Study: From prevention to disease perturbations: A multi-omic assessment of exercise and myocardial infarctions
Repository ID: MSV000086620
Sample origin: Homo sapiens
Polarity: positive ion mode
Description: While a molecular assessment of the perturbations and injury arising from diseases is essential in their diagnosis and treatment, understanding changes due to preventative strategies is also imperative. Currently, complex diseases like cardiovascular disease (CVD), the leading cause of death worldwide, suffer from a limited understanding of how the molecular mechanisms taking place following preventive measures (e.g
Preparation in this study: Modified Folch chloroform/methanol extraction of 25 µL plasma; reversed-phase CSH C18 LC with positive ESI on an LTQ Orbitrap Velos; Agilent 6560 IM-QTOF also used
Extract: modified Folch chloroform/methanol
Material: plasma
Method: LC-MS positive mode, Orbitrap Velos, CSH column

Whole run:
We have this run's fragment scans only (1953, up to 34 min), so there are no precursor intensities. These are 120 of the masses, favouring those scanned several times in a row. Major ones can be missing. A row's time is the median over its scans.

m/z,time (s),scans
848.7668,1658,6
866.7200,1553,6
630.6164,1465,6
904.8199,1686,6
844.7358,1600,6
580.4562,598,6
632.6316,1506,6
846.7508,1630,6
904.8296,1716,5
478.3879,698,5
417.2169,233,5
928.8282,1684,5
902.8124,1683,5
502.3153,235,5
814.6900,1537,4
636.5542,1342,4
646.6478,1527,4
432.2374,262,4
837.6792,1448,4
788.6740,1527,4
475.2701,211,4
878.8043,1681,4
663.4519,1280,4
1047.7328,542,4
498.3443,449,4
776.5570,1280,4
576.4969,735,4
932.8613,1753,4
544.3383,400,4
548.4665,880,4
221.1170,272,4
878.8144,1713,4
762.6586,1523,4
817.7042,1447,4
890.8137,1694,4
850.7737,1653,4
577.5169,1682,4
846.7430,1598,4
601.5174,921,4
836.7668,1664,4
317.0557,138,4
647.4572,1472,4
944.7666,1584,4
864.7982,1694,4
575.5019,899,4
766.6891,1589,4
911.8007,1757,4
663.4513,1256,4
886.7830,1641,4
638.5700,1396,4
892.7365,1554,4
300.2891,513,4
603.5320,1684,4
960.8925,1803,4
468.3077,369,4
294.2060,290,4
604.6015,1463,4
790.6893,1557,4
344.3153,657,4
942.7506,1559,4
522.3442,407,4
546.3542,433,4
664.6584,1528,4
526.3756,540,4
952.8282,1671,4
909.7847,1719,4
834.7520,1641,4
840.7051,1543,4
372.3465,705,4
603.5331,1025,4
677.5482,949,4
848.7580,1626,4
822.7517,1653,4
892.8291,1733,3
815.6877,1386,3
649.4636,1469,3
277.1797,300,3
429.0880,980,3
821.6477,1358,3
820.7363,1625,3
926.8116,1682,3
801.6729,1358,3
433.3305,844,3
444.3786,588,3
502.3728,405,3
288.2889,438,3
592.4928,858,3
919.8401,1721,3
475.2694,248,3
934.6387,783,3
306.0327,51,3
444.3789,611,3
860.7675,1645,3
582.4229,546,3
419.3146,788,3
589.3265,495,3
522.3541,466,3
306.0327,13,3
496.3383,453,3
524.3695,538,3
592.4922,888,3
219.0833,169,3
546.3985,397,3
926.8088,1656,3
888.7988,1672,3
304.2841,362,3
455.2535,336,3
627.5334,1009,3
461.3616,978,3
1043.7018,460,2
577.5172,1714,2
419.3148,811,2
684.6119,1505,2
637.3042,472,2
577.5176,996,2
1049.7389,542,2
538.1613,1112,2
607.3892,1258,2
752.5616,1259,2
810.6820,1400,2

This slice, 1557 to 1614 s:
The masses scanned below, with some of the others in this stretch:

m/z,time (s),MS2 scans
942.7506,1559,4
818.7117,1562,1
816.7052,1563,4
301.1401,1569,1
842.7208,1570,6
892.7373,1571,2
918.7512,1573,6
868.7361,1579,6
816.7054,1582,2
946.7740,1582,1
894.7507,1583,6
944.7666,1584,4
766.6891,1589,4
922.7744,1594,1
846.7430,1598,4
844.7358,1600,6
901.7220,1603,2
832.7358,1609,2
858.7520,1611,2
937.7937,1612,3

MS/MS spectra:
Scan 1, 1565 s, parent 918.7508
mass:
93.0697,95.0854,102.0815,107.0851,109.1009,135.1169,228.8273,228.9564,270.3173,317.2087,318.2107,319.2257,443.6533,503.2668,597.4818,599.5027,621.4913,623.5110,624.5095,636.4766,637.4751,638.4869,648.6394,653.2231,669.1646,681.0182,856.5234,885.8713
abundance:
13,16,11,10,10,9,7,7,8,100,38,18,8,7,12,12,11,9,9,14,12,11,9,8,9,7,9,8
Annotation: Ion formula C59H100NO6+; adduct and structure open.

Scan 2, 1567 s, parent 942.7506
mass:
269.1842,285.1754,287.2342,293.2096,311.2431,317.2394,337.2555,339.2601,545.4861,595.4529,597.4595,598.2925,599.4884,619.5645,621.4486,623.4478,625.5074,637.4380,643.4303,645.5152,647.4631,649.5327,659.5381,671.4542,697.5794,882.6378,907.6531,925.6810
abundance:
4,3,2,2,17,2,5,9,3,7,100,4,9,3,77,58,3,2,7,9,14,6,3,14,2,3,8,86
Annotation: Best ion formula, uncertain: C61H100NO6+. This scan alone may not settle the call.

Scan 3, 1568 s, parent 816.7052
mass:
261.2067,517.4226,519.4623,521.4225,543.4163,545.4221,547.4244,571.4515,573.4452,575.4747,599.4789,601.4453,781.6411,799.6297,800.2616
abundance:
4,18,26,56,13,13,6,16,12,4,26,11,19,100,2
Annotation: Best ion formula, uncertain: C51H94NO6+. Much of the strong signal is not assigned to this ion.

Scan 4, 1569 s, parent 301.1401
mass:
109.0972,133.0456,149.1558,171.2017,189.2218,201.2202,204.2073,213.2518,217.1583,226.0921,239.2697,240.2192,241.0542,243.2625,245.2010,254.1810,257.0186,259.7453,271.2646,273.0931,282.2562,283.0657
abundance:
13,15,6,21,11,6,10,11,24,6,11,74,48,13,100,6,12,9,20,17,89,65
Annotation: Best ion formula, uncertain: C16H22NaO4+. This scan alone may not settle the call.

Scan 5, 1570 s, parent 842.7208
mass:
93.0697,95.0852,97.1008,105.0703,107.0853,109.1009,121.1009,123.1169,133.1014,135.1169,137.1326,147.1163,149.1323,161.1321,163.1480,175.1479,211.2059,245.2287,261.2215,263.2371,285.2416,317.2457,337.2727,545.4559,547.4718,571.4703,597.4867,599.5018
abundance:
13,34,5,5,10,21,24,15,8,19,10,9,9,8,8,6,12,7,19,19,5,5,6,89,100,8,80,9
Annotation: Lipid: TG 50:5 (C53H92O6, [M+NH4]+).
Peak formulas, by exact mass: 93.0697 C7H9+ | 95.0852 C7H11+ | 97.1008 C7H13+ | 105.0703 C8H9+ | 107.0853 C8H11+ | 109.1009 C8H13+ | 121.1009 C9H13+ | 123.1169 C9H15+ | 133.1014 C10H13+ | 135.1169 C10H15+ | 137.1326 C10H17+ | 147.1163 C11H15+ | 149.1323 C11H17+ | 161.1321 C12H17+ | 163.1480 C12H19+ | 175.1479 C13H19+ | 211.2059 C14H27O+ | 261.2215 C18H29O+ | 263.2371 C18H31O+ | 285.2416 C17H33O3+ | 317.2457 C21H33O2+ | 337.2727 C21H37O3+ | 545.4559 C35H61O4+ | 547.4718 C35H63O4+ | 571.4703 C37H63O4+ | 597.4867 C39H65O4+ | 599.5018 C39H67O4+

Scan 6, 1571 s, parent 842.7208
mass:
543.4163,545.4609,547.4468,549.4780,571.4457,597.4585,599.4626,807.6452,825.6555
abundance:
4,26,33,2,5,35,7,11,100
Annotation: Best ion formula, uncertain: C53H96NO6+. Much of the strong signal is not assigned to this ion.

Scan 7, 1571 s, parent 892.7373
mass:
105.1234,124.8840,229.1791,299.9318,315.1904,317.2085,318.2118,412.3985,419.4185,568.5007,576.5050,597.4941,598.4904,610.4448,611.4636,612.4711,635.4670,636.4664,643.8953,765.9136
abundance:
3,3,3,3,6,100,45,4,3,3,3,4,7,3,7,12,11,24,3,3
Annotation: Best ion formula, uncertain: C57H98NO6+. This scan alone may not settle the call.

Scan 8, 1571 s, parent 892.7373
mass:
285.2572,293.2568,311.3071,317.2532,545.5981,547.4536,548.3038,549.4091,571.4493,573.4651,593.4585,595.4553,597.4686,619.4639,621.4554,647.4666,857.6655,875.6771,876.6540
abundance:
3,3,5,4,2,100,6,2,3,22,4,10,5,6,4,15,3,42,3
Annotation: Best ion formula, uncertain: C57H98NO6+. This scan alone may not settle the call.

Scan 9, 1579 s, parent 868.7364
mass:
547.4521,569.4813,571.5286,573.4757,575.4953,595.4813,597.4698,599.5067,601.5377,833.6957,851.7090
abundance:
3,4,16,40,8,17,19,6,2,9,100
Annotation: Ion formula C55H98NO6+; adduct and structure open. Estimated probability 0.98. Likely class: Glycerolipids.
Peak formulas, by exact mass: 571.5286 C35H71O5+ | 573.4757 C36H63NO4+• | 595.4813 C35H65NO6+• | 851.7090 C55H95O6+ loss of NH3

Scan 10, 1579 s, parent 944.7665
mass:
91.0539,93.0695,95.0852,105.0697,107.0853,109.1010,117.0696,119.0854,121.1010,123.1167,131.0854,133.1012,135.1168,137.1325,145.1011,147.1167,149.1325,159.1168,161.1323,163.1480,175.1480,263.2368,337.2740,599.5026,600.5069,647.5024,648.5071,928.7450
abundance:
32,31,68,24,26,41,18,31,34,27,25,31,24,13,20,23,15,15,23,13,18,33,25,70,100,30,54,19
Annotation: [M+NH4]+ of TG 58:10, C61H98O6 (rule-based lipid annotation).
Peak formulas, by exact mass: 91.0539 C7H7+ | 93.0695 C7H9+ | 95.0852 C7H11+ | 105.0697 C8H9+ | 107.0853 C8H11+ | 109.1010 C8H13+ | 117.0696 C9H9+ | 119.0854 C9H11+ | 121.1010 C9H13+ | 123.1167 C9H15+ | 131.0854 C10H11+ | 133.1012 C10H13+ | 135.1168 C10H15+ | 137.1325 C10H17+ | 145.1011 C11H13+ | 147.1167 C11H15+ | 149.1325 C11H17+ | 159.1168 C12H15+ | 161.1323 C12H17+ | 163.1480 C12H19+ | 175.1480 C13H19+ | 263.2368 C18H31O+ | 337.2740 C21H37O3+ | 599.5026 C39H67O4+ | 647.5024 C43H67O4+

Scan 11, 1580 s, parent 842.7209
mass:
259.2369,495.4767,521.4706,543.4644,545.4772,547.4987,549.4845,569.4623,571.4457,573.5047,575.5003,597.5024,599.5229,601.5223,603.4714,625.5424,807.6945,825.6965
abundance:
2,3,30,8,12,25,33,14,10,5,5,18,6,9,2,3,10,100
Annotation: Best ion formula, uncertain: C53H96NO6+.
Peak formulas, by exact mass: 521.4706 C37H61O+ | 545.4772 C32H65O6+ | 575.5003 C37H67O4+ | 599.5229 C36H71O6+ | 825.6965 C53H93O6+ loss of NH3

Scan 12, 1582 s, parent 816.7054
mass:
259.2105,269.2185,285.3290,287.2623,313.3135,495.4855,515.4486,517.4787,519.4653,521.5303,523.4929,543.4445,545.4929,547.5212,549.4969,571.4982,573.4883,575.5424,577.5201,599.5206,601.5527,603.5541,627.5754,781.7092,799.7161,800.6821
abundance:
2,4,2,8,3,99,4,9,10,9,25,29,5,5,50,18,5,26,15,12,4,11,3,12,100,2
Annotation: Best ion formula, uncertain: C51H94NO6+.

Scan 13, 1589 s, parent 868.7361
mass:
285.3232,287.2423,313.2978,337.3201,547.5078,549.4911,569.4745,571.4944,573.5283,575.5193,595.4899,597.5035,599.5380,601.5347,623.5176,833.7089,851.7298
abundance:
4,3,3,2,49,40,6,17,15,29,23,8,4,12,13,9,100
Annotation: Ion formula C55H98NO6+; adduct and structure open. Estimated probability 0.91. Likely class: Glycerolipids. This scan alone may not settle the call.
Peak formulas, by exact mass: 547.5078 C36H67O3+ | 549.4911 C38H63NO+• | 569.4745 C34H65O6+ | 571.4944 C34H67O6+ | 573.5283 C41H67N+• | 575.5193 C41H67O+ | 595.4899 C36H67O6+

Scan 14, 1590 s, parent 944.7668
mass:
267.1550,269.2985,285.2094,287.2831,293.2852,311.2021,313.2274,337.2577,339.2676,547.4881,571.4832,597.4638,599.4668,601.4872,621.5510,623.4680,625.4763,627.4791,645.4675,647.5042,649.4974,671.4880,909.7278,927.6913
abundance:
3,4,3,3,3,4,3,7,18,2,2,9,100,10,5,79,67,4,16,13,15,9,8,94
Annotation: C61H102NO6+; most likely C61H98O6 as [M+NH4]+. No structure assigned. Estimated probability 0.82. Likely class: Glycerolipids.
Peak formulas, by exact mass: 337.2577 C17H37O6+ | 339.2676 C24H35O+ | 597.4638 C42H61O2+ | 599.4668 C38H63O5+ | 623.4680 C40H63O5+ | 647.5042 C43H67O4+

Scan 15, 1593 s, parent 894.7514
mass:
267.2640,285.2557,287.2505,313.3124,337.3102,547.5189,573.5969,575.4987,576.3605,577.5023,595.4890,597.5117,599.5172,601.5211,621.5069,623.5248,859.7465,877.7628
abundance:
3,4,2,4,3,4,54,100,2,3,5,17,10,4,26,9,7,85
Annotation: Best ion formula, uncertain: C57H100NO6+.

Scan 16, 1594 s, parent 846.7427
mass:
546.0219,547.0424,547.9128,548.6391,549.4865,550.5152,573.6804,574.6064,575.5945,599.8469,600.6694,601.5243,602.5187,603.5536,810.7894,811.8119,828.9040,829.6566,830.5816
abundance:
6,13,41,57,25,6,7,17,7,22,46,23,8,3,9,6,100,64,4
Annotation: Best ion formula, uncertain: C53H98NO6+. What was isolated is the M+2 isotope of that ion.

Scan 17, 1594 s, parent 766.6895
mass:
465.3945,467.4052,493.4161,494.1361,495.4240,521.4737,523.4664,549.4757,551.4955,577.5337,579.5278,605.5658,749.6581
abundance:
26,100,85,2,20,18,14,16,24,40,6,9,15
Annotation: Ion formula C47H92NO6+; adduct and structure open.

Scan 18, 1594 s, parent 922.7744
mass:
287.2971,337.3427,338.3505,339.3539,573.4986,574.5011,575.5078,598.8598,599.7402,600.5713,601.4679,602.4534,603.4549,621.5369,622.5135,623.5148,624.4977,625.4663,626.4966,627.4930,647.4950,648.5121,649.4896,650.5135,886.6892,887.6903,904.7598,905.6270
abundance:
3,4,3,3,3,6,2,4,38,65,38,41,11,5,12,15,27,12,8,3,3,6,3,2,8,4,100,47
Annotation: Ion formula C59H102NO6+; adduct and structure open. What was isolated is the M+2 isotope of that ion.

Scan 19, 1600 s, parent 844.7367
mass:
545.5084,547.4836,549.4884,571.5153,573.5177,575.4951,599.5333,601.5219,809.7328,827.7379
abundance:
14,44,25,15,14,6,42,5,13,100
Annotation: Best ion formula, uncertain: C53H98NO6+. Estimated probability 0.86.
Peak formulas, by exact mass: 549.4884 C35H65O4+ | 827.7379 C53H97NO5+•

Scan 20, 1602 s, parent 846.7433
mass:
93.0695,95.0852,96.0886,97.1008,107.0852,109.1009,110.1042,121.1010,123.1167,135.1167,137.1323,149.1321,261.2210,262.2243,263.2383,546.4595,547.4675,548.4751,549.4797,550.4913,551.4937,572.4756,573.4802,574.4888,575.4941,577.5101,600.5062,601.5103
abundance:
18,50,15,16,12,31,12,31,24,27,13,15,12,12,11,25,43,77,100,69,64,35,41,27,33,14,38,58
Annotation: Ion formula C53H98NO6+; adduct and structure open. What was isolated is the M+2 isotope of that ion.

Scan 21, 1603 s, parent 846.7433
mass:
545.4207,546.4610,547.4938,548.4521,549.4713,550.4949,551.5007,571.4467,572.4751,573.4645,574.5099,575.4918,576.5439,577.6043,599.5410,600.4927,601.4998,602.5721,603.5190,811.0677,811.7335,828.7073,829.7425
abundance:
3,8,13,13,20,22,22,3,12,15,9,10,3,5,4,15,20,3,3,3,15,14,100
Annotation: Ion formula C53H98NO6+; adduct and structure open. What was isolated is the M+2 isotope of that ion.

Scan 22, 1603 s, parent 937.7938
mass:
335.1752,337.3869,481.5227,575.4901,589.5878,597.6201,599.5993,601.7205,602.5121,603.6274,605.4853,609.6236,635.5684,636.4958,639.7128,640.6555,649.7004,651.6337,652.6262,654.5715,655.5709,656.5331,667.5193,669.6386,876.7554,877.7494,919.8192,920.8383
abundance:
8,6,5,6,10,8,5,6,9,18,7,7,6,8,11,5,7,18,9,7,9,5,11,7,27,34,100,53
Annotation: Best ion formula, uncertain: C59H105N2O6+. This ion alone may not settle the call.

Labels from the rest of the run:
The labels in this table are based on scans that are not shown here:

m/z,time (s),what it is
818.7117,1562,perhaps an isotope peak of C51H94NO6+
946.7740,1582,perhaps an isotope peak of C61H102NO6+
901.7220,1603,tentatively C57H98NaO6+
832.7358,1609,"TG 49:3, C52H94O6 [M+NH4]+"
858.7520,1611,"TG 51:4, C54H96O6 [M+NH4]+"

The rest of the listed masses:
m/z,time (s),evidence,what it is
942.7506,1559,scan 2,tentatively C61H100NO6+
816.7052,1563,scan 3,tentatively C51H94NO6+ (the spectrum may be mixed)
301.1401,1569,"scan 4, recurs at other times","tentatively C16H22NaO4+ (perhaps background, or a peak's tail)"
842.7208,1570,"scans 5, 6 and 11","TG 50:5, C53H92O6 [M+NH4]+"
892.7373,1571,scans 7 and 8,tentatively C57H98NO6+
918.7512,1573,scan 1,probably C59H100NO6+
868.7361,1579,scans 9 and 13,C55H98NO6+
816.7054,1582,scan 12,tentatively C51H94NO6+
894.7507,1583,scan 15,tentatively C57H100NO6+
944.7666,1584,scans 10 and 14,"TG 58:10, C61H98O6 [M+NH4]+"
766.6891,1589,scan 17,probably C47H92NO6+
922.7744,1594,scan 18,perhaps an isotope peak of C59H102NO6+
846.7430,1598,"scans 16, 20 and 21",perhaps an isotope peak of C53H98NO6+
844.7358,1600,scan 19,tentatively C53H98NO6+
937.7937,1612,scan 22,tentatively C59H105N2O6+